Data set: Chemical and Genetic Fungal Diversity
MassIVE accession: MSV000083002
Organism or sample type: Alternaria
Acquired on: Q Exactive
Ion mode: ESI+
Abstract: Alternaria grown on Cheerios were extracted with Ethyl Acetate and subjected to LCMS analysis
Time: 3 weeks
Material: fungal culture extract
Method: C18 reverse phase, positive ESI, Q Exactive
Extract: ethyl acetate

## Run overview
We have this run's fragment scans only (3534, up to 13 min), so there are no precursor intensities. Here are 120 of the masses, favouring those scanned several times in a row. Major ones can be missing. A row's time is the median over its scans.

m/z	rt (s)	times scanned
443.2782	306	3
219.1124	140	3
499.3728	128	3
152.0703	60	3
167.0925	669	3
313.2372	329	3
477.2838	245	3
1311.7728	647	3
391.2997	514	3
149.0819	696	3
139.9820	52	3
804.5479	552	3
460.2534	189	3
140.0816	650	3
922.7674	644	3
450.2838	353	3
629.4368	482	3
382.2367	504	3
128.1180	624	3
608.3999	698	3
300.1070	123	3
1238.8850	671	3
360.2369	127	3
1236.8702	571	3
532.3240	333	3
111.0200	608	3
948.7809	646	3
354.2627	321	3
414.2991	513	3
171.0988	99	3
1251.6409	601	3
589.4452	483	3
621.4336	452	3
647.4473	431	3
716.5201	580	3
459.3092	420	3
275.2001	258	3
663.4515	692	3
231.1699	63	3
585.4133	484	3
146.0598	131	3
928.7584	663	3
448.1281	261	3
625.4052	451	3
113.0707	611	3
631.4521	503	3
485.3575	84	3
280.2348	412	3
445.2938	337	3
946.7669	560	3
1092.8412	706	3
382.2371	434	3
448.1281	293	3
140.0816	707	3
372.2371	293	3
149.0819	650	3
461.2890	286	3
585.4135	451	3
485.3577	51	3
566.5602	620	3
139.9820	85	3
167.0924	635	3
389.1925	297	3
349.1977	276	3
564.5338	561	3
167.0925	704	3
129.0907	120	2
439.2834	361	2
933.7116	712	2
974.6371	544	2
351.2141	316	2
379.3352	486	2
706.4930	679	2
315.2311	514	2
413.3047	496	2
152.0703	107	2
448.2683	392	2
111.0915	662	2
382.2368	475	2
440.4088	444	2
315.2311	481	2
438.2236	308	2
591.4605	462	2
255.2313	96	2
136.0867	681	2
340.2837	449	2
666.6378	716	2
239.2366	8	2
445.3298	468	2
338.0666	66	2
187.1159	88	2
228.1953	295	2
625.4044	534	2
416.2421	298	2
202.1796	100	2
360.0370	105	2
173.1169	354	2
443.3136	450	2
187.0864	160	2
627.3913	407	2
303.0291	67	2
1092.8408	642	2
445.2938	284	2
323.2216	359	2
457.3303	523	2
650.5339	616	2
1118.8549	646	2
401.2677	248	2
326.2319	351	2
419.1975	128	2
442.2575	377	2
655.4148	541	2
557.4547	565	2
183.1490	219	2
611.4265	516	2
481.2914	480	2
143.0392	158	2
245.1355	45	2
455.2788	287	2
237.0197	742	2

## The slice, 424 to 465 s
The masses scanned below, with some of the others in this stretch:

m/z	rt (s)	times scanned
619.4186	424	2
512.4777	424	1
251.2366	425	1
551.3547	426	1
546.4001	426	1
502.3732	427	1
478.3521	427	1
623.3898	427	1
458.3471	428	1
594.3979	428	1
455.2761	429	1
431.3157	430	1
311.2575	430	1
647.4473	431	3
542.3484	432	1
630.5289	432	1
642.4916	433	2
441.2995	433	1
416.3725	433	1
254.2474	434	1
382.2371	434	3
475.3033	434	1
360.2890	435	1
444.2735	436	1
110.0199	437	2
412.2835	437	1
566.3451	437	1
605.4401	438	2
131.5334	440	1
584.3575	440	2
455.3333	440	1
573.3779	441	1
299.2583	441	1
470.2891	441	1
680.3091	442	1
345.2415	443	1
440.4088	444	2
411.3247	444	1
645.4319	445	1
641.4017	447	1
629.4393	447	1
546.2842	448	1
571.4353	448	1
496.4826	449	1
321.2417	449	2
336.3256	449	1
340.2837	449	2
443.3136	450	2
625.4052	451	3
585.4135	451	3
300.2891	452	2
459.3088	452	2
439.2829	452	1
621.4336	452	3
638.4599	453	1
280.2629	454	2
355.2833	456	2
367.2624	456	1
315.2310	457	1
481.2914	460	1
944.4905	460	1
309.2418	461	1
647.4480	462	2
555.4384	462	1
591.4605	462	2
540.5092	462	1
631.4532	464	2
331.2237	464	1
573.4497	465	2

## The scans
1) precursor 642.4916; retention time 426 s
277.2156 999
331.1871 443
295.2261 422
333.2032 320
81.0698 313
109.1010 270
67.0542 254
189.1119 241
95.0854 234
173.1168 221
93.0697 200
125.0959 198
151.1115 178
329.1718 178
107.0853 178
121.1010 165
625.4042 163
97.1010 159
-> Best ion formula, uncertain: C36H68NO8+. A better scan would help confirm this. Estimated probability 0.72.
Peak formulas, by exact mass:
- 67.0542 C5H7+
- 81.0698 C6H9+
- 93.0697 C7H9+
- 95.0854 C7H11+
- 97.1010 C7H13+
- 107.0853 C8H11+
- 109.1010 C8H13+
- 125.0959 C8H13O+
- 151.1115 C10H15O+
- 173.1168 C9H17O3+
- 189.1119 C9H17O4+
- 277.2156 C18H29O2+
- 295.2261 C18H31O3+

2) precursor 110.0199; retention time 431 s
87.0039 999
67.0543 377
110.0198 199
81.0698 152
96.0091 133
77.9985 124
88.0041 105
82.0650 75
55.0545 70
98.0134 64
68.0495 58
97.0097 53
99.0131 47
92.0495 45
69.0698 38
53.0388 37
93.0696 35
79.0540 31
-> Likely inorganic or metal-containing ion. A better scan would help confirm this. Estimated probability 0.89.

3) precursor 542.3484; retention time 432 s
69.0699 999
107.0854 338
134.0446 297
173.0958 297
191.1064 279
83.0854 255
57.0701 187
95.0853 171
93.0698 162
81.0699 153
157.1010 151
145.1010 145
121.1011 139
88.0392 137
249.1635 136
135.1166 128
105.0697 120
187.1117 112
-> Tentative formulas, best first: C29H52NO6S+, score 0.36. By mass alone: 157.1010 C12H13+, 145.1010 C11H13+, 135.1166 C10H15+, 107.0854 C8H11+, 105.0697 C8H9+, 95.0853 C7H11+, 93.0698 C7H9+, 88.0392 C3H6NO2+, 83.0854 C6H11+, 81.0699 C6H9+, 69.0699 C5H9+, 57.0701 C4H9+.

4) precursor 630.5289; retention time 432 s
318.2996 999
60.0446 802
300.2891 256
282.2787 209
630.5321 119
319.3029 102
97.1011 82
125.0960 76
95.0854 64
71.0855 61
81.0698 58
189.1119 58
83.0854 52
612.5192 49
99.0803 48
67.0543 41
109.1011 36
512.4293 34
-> A weak lead: Cer 36:1;O6, C36H71NO7, [M+H]+. Estimated probability 0.71.
Peak formulas, by exact mass:
- 60.0446 C2H6NO+
- 67.0543 C5H7+
- 71.0855 C5H11+
- 81.0698 C6H9+
- 83.0854 C6H11+
- 95.0854 C7H11+
- 97.1011 C7H13+
- 99.0803 C6H11O+
- 125.0960 C8H13O+
- 189.1119 C9H17O4+
- 282.2787 C18H36NO+
- 300.2891 C18H38NO2+
- 318.2996 C18H40NO3+
- 612.5192 C36H70NO6+ (H2O lost)
- 630.5321 C36H72NO7+ precursor

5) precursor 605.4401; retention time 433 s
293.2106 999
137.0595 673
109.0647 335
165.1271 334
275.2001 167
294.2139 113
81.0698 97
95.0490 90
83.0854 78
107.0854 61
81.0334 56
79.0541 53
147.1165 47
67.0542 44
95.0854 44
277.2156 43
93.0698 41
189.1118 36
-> Tentative formulas, best first: C36H61O7+, score 0.86. The first would be C36H60O7 as [M+H]+. Under C36H61O7+: fragment formulas: 293.2106 C18H29O3+, 277.2156 C18H29O2+, 275.2001 C18H27O2+, 165.1271 C11H17O+, 147.1165 C11H15+, 137.0595 C8H9O2+, 109.0647 C7H9O+, 107.0854 C8H11+, 95.0854 C7H11+, 95.0490 C6H7O+, 93.0698 C7H9+, 83.0854 C6H11+, 81.0698 C6H9+, 81.0334 C5H5O+, 79.0541 C6H7+, 67.0542 C5H7+.

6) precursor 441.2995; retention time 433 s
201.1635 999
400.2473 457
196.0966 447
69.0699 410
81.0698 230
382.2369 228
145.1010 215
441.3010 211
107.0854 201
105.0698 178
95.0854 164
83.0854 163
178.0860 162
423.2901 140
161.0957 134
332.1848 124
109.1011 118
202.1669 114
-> The ion is C28H41O4+. A better scan would help confirm this. Estimated probability 0.97.
Peak formulas, by exact mass:
- 69.0699 C5H9+
- 81.0698 C6H9+
- 83.0854 C6H11+
- 95.0854 C7H11+
- 105.0698 C8H9+
- 107.0854 C8H11+
- 109.1011 C8H13+
- 145.1010 C11H13+
- 161.0957 C11H13O+
- 201.1635 C15H21+
- 441.3010 C28H41O4+ precursor

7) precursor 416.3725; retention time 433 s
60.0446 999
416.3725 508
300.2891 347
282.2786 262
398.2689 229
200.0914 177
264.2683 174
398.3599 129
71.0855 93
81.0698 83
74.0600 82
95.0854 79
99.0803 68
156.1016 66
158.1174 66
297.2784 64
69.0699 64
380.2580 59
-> A weak lead: Cer 24:0;O3, C24H49NO4, [M+H]+. Estimated probability 0.69.
Peak formulas, by exact mass:
- 60.0446 C2H6NO+
- 69.0699 C5H9+
- 71.0855 C5H11+
- 74.0600 C3H8NO+
- 81.0698 C6H9+
- 95.0854 C7H11+
- 99.0803 C6H11O+
- 156.1016 C8H14NO2+
- 158.1174 C8H16NO2+
- 282.2786 C18H36NO+
- 297.2784 C19H37O2+
- 300.2891 C18H38NO2+
- 416.3725 C24H50NO4+ precursor

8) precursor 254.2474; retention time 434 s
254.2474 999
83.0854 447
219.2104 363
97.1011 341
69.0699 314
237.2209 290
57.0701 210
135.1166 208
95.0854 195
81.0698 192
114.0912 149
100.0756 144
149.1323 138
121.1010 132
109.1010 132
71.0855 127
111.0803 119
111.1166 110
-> Likely formula C16H31NO ([M+H]+, ion C16H32NO+). Estimated probability 0.75. Class: Fatty Acyls.
Peak formulas, by exact mass:
- 57.0701 C4H9+
- 69.0699 C5H9+
- 71.0855 C5H11+
- 81.0698 C6H9+
- 83.0854 C6H11+
- 95.0854 C7H11+
- 97.1011 C7H13+
- 100.0756 C5H10NO+
- 109.1010 C8H13+
- 111.0803 C7H11O+
- 111.1166 C8H15+
- 114.0912 C6H12NO+
- 135.1166 C10H15+
- 219.2104 C16H27+ (H2O + NH3 lost)
- 237.2209 C16H29O+ (NH3 lost)
- 254.2474 C16H32NO+ precursor

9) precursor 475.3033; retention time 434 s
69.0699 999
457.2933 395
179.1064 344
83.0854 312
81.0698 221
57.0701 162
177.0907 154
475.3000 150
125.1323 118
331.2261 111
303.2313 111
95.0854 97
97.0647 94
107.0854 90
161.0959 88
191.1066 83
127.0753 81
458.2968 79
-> Likely formula C28H42O6 ([M+H]+, ion C28H43O6+). Estimated probability 0.70.
Peak formulas, by exact mass:
- 57.0701 C4H9+
- 69.0699 C5H9+
- 81.0698 C6H9+
- 83.0854 C6H11+
- 95.0854 C7H11+
- 97.0647 C6H9O+
- 107.0854 C8H11+
- 125.1323 C9H17+
- 127.0753 C7H11O2+
- 161.0959 C11H13O+
- 177.0907 C11H13O2+
- 179.1064 C11H15O2+
- 191.1066 C12H15O2+
- 303.2313 C20H31O2+
- 331.2261 C21H31O3+
- 457.2933 C28H41O5+ (H2O lost)
- 475.3000 C28H43O6+ precursor
Structure candidates for C28H42O6 [M+H]+, most likely first:
- CC(C)C(C)C=CC(C)C1CCC2(O)C(=CC(=O)OC3(C)CCC(O)CC3=O)C(=O)CCC12C (in silico) (11%)
- something else (89%)

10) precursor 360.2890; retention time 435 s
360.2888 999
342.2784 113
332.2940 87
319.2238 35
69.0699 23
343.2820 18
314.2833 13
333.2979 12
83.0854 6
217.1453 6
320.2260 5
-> The ion is C23H38NO2+. Estimated probability 0.99.
Peak formulas, by exact mass:
- 69.0699 C5H9+
- 83.0854 C6H11+
- 314.2833 C22H36N+ (CH2O2 lost)
- 332.2940 C22H38NO+ (CO lost)
- 342.2784 C23H36NO+ (H2O lost)
- 360.2888 C23H38NO2+ precursor

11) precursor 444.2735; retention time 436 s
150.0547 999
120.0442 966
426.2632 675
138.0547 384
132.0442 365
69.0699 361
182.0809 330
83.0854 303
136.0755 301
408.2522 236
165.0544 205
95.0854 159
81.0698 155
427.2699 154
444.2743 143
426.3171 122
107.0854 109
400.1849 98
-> The ion is C26H38NO5+. Estimated probability 0.94.
Peak formulas, by exact mass:
- 69.0699 C5H9+
- 81.0698 C6H9+
- 83.0854 C6H11+
- 95.0854 C7H11+
- 107.0854 C8H11+
- 120.0442 C7H6NO+
- 132.0442 C8H6NO+
- 136.0755 C8H10NO+
- 138.0547 C7H8NO2+
- 150.0547 C8H8NO2+
- 165.0544 C9H9O3+
- 182.0809 C9H12NO3+
- 408.2522 C26H34NO3+ (2 H2O lost)
- 426.2632 C26H36NO4+ (H2O lost)
- 427.2699 C26H37NO4+•
- 444.2743 C26H38NO5+ precursor

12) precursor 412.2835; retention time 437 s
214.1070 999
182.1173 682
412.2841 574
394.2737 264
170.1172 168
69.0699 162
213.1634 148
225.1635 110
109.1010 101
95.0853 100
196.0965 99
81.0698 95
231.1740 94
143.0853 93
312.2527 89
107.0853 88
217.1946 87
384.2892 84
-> The ion is C26H38NO3+. Estimated probability 0.99. Class: Prenol lipids.
Peak formulas, by exact mass:
- 69.0699 C5H9+
- 81.0698 C6H9+
- 95.0853 C7H11+
- 107.0853 C8H11+
- 109.1010 C8H13+
- 143.0853 C11H11+
- 170.1172 C9H16NO2+
- 182.1173 C10H16NO2+
- 196.0965 C10H14NO3+
- 213.1634 C16H21+
- 217.1946 C16H25+
- 225.1635 C17H21+
- 231.1740 C16H23O+
- 312.2527 C18H34NO3+
- 384.2892 C25H38NO2+ (CO lost)
- 394.2737 C26H36NO2+ (H2O lost)
- 412.2841 C26H38NO3+ precursor

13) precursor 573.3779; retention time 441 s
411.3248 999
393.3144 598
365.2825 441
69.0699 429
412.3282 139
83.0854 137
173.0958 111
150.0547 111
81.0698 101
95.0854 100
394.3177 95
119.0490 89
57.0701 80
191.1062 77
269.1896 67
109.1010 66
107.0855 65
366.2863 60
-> The ion is C34H53O7+. Estimated probability 0.99. Class: Steroids and steroid derivatives.
Peak formulas, by exact mass:
- 57.0701 C4H9+
- 69.0699 C5H9+
- 81.0698 C6H9+
- 83.0854 C6H11+
- 95.0854 C7H11+
- 107.0855 C8H11+
- 109.1010 C8H13+
- 119.0490 C8H7O+
- 173.0958 C12H13O+
- 191.1062 C12H15O2+
- 269.1896 C19H25O+
- 365.2825 C26H37O+
- 393.3144 C28H41O+
- 411.3248 C28H43O2+

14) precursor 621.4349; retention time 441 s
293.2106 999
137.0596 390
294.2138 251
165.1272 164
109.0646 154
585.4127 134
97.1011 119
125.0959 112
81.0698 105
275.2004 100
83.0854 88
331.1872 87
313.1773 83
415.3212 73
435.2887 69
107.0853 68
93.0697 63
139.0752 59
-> Best ion formula, uncertain: C36H61O8+. This ion alone may not settle the call. Estimated probability 0.68.
Peak formulas, by exact mass:
- 81.0698 C6H9+
- 83.0854 C6H11+
- 93.0697 C7H9+
- 97.1011 C7H13+
- 107.0853 C8H11+
- 109.0646 C7H9O+
- 125.0959 C8H13O+
- 137.0596 C8H9O2+
- 139.0752 C8H11O2+
- 165.1272 C11H17O+
- 275.2004 C18H27O2+
- 293.2106 C18H29O3+
- 415.3212 C27H43O3+
- 585.4127 C36H57O6+ (2 H2O lost)

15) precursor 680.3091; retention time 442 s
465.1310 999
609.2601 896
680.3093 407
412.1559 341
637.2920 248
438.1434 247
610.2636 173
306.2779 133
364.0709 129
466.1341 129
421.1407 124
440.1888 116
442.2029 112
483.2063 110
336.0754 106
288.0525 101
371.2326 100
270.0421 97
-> No confident match or formula.

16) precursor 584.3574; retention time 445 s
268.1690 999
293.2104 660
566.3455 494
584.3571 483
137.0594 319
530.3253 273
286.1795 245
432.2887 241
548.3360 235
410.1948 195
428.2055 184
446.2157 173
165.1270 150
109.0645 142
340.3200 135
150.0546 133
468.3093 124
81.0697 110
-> Best ion formula, uncertain: C34H50NO7+. Estimated probability 0.78.
Peak formulas, by exact mass:
- 81.0697 C6H9+
- 109.0645 C7H9O+
- 137.0594 C8H9O2+
- 150.0546 C8H8NO2+
- 165.1270 C11H17O+
- 268.1690 C18H22NO+
- 286.1795 C18H24NO2+
- 293.2104 C18H29O3+
- 340.3200 C21H42NO2+
- 410.1948 C24H28NO5+
- 428.2055 C24H30NO6+
- 432.2887 C29H38NO2+
- 446.2157 C24H32NO7+
- 468.3093 C29H42NO4+
- 530.3253 C34H44NO4+ (3 H2O lost)
- 548.3360 C34H46NO5+ (2 H2O lost)
- 566.3455 C34H48NO6+ (H2O lost)
- 584.3571 C34H50NO7+ precursor

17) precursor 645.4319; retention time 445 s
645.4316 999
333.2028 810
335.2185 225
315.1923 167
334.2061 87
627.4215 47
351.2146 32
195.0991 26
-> Likely formula C36H62O8 ([M+Na]+, ion C36H62NaO8+). Estimated probability 0.97.
Peak formulas, by exact mass:
- 315.1923 C18H28NaO3+
- 333.2028 C18H30NaO4+
- 335.2185 C18H32NaO4+
- 627.4215 C36H60NaO7+ (H2O lost)
- 645.4316 C36H62NaO8+ precursor

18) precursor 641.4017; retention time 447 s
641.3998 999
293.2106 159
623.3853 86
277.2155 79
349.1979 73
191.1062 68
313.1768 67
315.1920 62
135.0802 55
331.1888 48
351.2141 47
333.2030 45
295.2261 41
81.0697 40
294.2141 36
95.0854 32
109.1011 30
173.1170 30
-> Best ion formula, uncertain: C36H58NaO8+. Estimated probability 0.59.
Peak formulas, by exact mass:
- 81.0697 C6H9+
- 95.0854 C7H11+
- 109.1011 C8H13+
- 135.0802 C9H11O+
- 173.1170 C9H17O3+
- 191.1062 C12H15O2+
- 277.2155 C18H29O2+
- 293.2106 C18H29O3+
- 295.2261 C18H31O3+
- 313.1768 C18H26NaO3+
- 315.1920 C18H28NaO3+
- 331.1888 C20H27O4+
- 333.2030 C18H30NaO4+
- 349.1979 C18H30NaO5+
- 351.2141 C18H32NaO5+
- 641.3998 C36H58NaO8+ precursor

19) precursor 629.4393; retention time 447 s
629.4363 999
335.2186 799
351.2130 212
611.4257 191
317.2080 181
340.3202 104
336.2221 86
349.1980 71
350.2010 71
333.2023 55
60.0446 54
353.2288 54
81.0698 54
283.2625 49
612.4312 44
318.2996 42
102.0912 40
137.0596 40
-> Best ion formula, uncertain: C36H62NaO7+. Estimated probability 0.56.
Peak formulas, by exact mass:
- 81.0698 C6H9+
- 137.0596 C8H9O2+
- 283.2625 C18H35O2+
- 317.2080 C18H30NaO3+
- 333.2023 C18H30NaO4+
- 335.2186 C18H32NaO4+
- 349.1980 C18H30NaO5+
- 351.2130 C18H32NaO5+
- 353.2288 C18H34NaO5+
- 611.4257 C36H60NaO6+ (H2O lost)
- 629.4363 C36H62NaO7+ precursor

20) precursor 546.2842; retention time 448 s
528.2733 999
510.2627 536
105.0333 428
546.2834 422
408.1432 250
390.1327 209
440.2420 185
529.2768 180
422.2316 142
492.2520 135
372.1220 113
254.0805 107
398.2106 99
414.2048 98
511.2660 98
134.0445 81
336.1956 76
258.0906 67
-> Best ion formula, uncertain: C33H40NO6+. Estimated probability 0.57.
Peak formulas, by exact mass:
- 105.0333 C7H5O+
- 134.0445 C4H8NO4+
- 254.0805 C15H12NO3+
- 258.0906 C18H12NO+
- 336.1956 C22H26NO2+
- 372.1220 C23H18NO4+
- 390.1327 C23H20NO5+
- 398.2106 C27H28NO2+
- 408.1432 C23H22NO6+
- 414.2048 C27H28NO3+
- 422.2316 C26H32NO4+
- 440.2420 C26H34NO5+
- 492.2520 C33H34NO3+ (3 H2O lost)
- 510.2627 C33H36NO4+ (2 H2O lost)
- 528.2733 C33H38NO5+ (H2O lost)
- 546.2834 C33H40NO6+ precursor

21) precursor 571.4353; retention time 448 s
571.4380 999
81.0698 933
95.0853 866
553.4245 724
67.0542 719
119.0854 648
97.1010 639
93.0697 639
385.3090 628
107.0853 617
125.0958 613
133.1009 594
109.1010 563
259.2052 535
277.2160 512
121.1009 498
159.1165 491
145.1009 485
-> The ion is C36H59O5+. Estimated probability 0.95.
Peak formulas, by exact mass:
- 67.0542 C5H7+
- 81.0698 C6H9+
- 93.0697 C7H9+
- 95.0853 C7H11+
- 97.1010 C7H13+
- 107.0853 C8H11+
- 109.1010 C8H13+
- 119.0854 C9H11+
- 125.0958 C8H13O+
- 133.1009 C10H13+
- 145.1009 C11H13+
- 159.1165 C12H15+
- 259.2052 C18H27O+
- 277.2160 C18H29O2+
- 385.3090 C26H41O2+
- 553.4245 C36H57O4+ (H2O lost)
- 571.4380 C36H59O5+ precursor

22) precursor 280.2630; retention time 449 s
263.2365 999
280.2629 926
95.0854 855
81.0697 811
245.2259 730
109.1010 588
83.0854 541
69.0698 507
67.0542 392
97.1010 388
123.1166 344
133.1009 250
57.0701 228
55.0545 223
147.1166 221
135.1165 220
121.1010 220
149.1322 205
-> A weak lead: FA 18:2 amide, C18H33NO, [M+H]+. Estimated probability 0.66.
Peak formulas, by exact mass:
- 55.0545 C4H7+
- 57.0701 C4H9+
- 67.0542 C5H7+
- 69.0698 C5H9+
- 81.0697 C6H9+
- 83.0854 C6H11+
- 95.0854 C7H11+
- 97.1010 C7H13+
- 109.1010 C8H13+
- 123.1166 C9H15+
- 133.1009 C10H13+
- 135.1165 C10H15+
- 147.1166 C11H15+
- 149.1322 C11H17+
- 245.2259 C18H29+ (H2O + NH3 lost)
- 263.2365 C18H31O+ (NH3 lost)
- 280.2629 C18H34NO+ precursor

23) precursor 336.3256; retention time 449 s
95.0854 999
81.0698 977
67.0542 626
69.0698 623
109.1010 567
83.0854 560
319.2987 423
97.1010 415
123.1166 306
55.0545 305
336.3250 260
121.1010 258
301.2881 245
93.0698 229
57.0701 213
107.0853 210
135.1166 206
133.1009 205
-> The ion is C22H42NO+. Estimated probability 0.99.
Peak formulas, by exact mass:
- 55.0545 C4H7+
- 57.0701 C4H9+
- 67.0542 C5H7+
- 69.0698 C5H9+
- 81.0698 C6H9+
- 83.0854 C6H11+
- 93.0698 C7H9+
- 95.0854 C7H11+
- 97.1010 C7H13+
- 107.0853 C8H11+
- 109.1010 C8H13+
- 123.1166 C9H15+
- 133.1009 C10H13+
- 135.1166 C10H15+
- 301.2881 C22H37+ (H2O + NH3 lost)
- 319.2987 C22H39O+ (NH3 lost)
- 336.3250 C22H42NO+ precursor

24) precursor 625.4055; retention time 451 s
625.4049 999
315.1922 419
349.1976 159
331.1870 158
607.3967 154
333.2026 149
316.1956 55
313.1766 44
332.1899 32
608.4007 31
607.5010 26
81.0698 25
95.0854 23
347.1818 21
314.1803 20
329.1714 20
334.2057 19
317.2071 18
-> Likely formula C36H58O7 ([M+Na]+, ion C36H58NaO7+). Estimated probability 0.75.
Peak formulas, by exact mass:
- 81.0698 C6H9+
- 95.0854 C7H11+
- 313.1766 C18H26NaO3+
- 315.1922 C18H28NaO3+
- 329.1714 C18H26NaO4+
- 331.1870 C18H28NaO4+
- 333.2026 C18H30NaO4+
- 347.1818 C18H28NaO5+
- 349.1976 C18H30NaO5+
- 607.3967 C36H56NaO6+ (H2O lost)
- 625.4049 C36H58NaO7+ precursor

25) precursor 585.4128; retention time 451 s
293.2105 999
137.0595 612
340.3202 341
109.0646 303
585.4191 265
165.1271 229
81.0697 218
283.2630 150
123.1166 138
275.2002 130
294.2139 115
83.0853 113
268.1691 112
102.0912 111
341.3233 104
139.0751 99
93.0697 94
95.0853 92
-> The ion is C36H57O6+. Estimated probability 0.96.
Peak formulas, by exact mass:
- 81.0697 C6H9+
- 83.0853 C6H11+
- 93.0697 C7H9+
- 95.0853 C7H11+
- 109.0646 C7H9O+
- 123.1166 C9H15+
- 137.0595 C8H9O2+
- 139.0751 C8H11O2+
- 165.1271 C11H17O+
- 275.2002 C18H27O2+
- 283.2630 C18H35O2+
- 293.2105 C18H29O3+
- 585.4191 C36H57O6+ precursor

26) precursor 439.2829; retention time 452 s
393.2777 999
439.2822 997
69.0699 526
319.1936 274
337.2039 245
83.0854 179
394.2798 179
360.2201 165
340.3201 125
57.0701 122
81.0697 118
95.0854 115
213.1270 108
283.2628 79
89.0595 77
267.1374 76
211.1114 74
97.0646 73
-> Best ion formula, uncertain: C28H39O4+. A better scan would help confirm this. Estimated probability 0.88.
Peak formulas, by exact mass:
- 57.0701 C4H9+
- 69.0699 C5H9+
- 81.0697 C6H9+
- 83.0854 C6H11+
- 95.0854 C7H11+
- 97.0646 C6H9O+
- 211.1114 C15H15O+
- 213.1270 C15H17O+
- 267.1374 C18H19O2+
- 393.2777 C27H37O2+ (CH2O2 lost)
- 439.2822 C28H39O4+ precursor

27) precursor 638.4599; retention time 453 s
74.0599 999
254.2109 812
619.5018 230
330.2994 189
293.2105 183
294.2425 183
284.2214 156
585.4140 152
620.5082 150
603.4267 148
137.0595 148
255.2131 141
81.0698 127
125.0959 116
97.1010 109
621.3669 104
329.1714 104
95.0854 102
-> Best ion formula, uncertain: C36H64NO8+. This ion alone may not settle the call. Estimated probability 0.62.
Peak formulas, by exact mass:
- 81.0698 C6H9+
- 95.0854 C7H11+
- 97.1010 C7H13+
- 125.0959 C8H13O+
- 137.0595 C8H9O2+
- 254.2109 C15H28NO2+
- 284.2214 C16H30NO3+
- 293.2105 C18H29O3+
- 294.2425 C18H32NO2+
- 330.2994 C19H40NO3+
- 585.4140 C36H57O6+ (2 H2O + NH3 lost)

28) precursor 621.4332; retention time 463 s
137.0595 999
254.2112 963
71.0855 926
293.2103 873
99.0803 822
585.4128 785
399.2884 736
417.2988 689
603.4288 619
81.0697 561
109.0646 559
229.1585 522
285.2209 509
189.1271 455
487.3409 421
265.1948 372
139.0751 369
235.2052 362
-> Precursor loses 2 H2O to 585.4128. By mass alone: 139.0751 C8H11O2+, 137.0595 C8H9O2+, 109.0646 C7H9O+, 99.0803 C6H11O+, 81.0697 C6H9+, 71.0855 C5H11+.

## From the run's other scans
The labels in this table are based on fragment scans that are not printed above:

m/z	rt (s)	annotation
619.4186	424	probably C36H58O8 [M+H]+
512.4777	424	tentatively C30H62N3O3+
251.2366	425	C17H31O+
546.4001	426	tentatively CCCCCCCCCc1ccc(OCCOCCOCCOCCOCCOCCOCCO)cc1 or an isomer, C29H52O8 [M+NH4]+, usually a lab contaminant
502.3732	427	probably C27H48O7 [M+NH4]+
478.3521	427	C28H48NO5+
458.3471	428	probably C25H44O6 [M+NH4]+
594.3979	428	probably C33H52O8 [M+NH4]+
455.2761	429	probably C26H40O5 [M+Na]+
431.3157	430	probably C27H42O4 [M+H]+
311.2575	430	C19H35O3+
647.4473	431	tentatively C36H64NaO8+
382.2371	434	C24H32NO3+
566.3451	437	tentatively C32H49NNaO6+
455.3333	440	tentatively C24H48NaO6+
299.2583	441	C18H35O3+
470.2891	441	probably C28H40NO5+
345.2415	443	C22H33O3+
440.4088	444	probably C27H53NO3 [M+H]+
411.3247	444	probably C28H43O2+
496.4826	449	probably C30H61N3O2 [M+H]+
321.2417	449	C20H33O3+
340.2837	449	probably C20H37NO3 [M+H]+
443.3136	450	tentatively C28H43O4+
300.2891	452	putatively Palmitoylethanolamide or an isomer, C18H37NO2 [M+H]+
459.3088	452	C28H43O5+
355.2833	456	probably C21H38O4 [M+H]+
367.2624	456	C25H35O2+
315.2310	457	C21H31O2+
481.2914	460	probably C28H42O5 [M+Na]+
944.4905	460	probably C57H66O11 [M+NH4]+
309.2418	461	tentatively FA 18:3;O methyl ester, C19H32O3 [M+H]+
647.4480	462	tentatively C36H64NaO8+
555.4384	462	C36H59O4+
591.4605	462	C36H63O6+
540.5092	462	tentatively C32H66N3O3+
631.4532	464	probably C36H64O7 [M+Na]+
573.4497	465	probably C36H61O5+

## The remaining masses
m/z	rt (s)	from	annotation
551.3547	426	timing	probably [M+Na]+ of the molecule that gives 546.4001 (tentatively CCCCCCCCCc1ccc(OCCOCCOCCOCCOCCOCCOCCO)cc1 or an isomer), usually a lab contaminant
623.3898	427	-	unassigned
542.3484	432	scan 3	unassigned
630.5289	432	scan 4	tentatively Cer 36:1;O6, C36H71NO7 [M+H]+
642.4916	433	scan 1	tentatively C36H68NO8+
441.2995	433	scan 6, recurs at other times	probably C28H41O4+ (perhaps background, or a peak's tail)
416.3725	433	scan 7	tentatively Cer 24:0;O3, C24H49NO4 [M+H]+
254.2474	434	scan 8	probably C16H31NO [M+H]+
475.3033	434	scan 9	probably C28H42O6 [M+H]+
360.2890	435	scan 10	C23H38NO2+
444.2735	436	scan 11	C26H38NO5+
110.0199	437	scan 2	probably an inorganic or metal-containing ion
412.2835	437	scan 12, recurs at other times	C26H38NO3+ (perhaps background, or a peak's tail)
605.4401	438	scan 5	unassigned
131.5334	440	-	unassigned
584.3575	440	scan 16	tentatively C34H50NO7+
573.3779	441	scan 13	C34H53O7+
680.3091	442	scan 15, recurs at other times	unassigned (perhaps background, or a peak's tail)
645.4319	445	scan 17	probably C36H62O8 [M+Na]+
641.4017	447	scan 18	tentatively C36H58NaO8+
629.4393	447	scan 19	tentatively C36H62NaO7+
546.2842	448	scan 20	tentatively C33H40NO6+
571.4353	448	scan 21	C36H59O5+
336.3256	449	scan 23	C22H42NO+
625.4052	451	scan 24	probably C36H58O7 [M+Na]+
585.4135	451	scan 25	C36H57O6+
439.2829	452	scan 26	tentatively C28H39O4+
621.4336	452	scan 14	tentatively C36H61O8+
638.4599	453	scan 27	tentatively C36H64NO8+
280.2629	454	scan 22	tentatively FA 18:2 amide, C18H33NO [M+H]+
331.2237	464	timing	probably [M+Na]+ of the molecule that gives 309.2418 (tentatively FA 18:3;O methyl ester)

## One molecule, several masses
- At 426 s, 2 masses probably come from one molecule, tentatively CCCCCCCCCc1ccc(OCCOCCOCCOCCOCCOCCOCCO)cc1 or an isomer (C29H52O8), usually a lab contaminant: 546.4001 [M+NH4]+ and 551.3547 [M+Na]+.
- At 461 s, 2 masses probably come from one molecule, tentatively FA 18:3;O methyl ester (C19H32O3): 309.2418 [M+H]+ and 331.2237 [M+Na]+.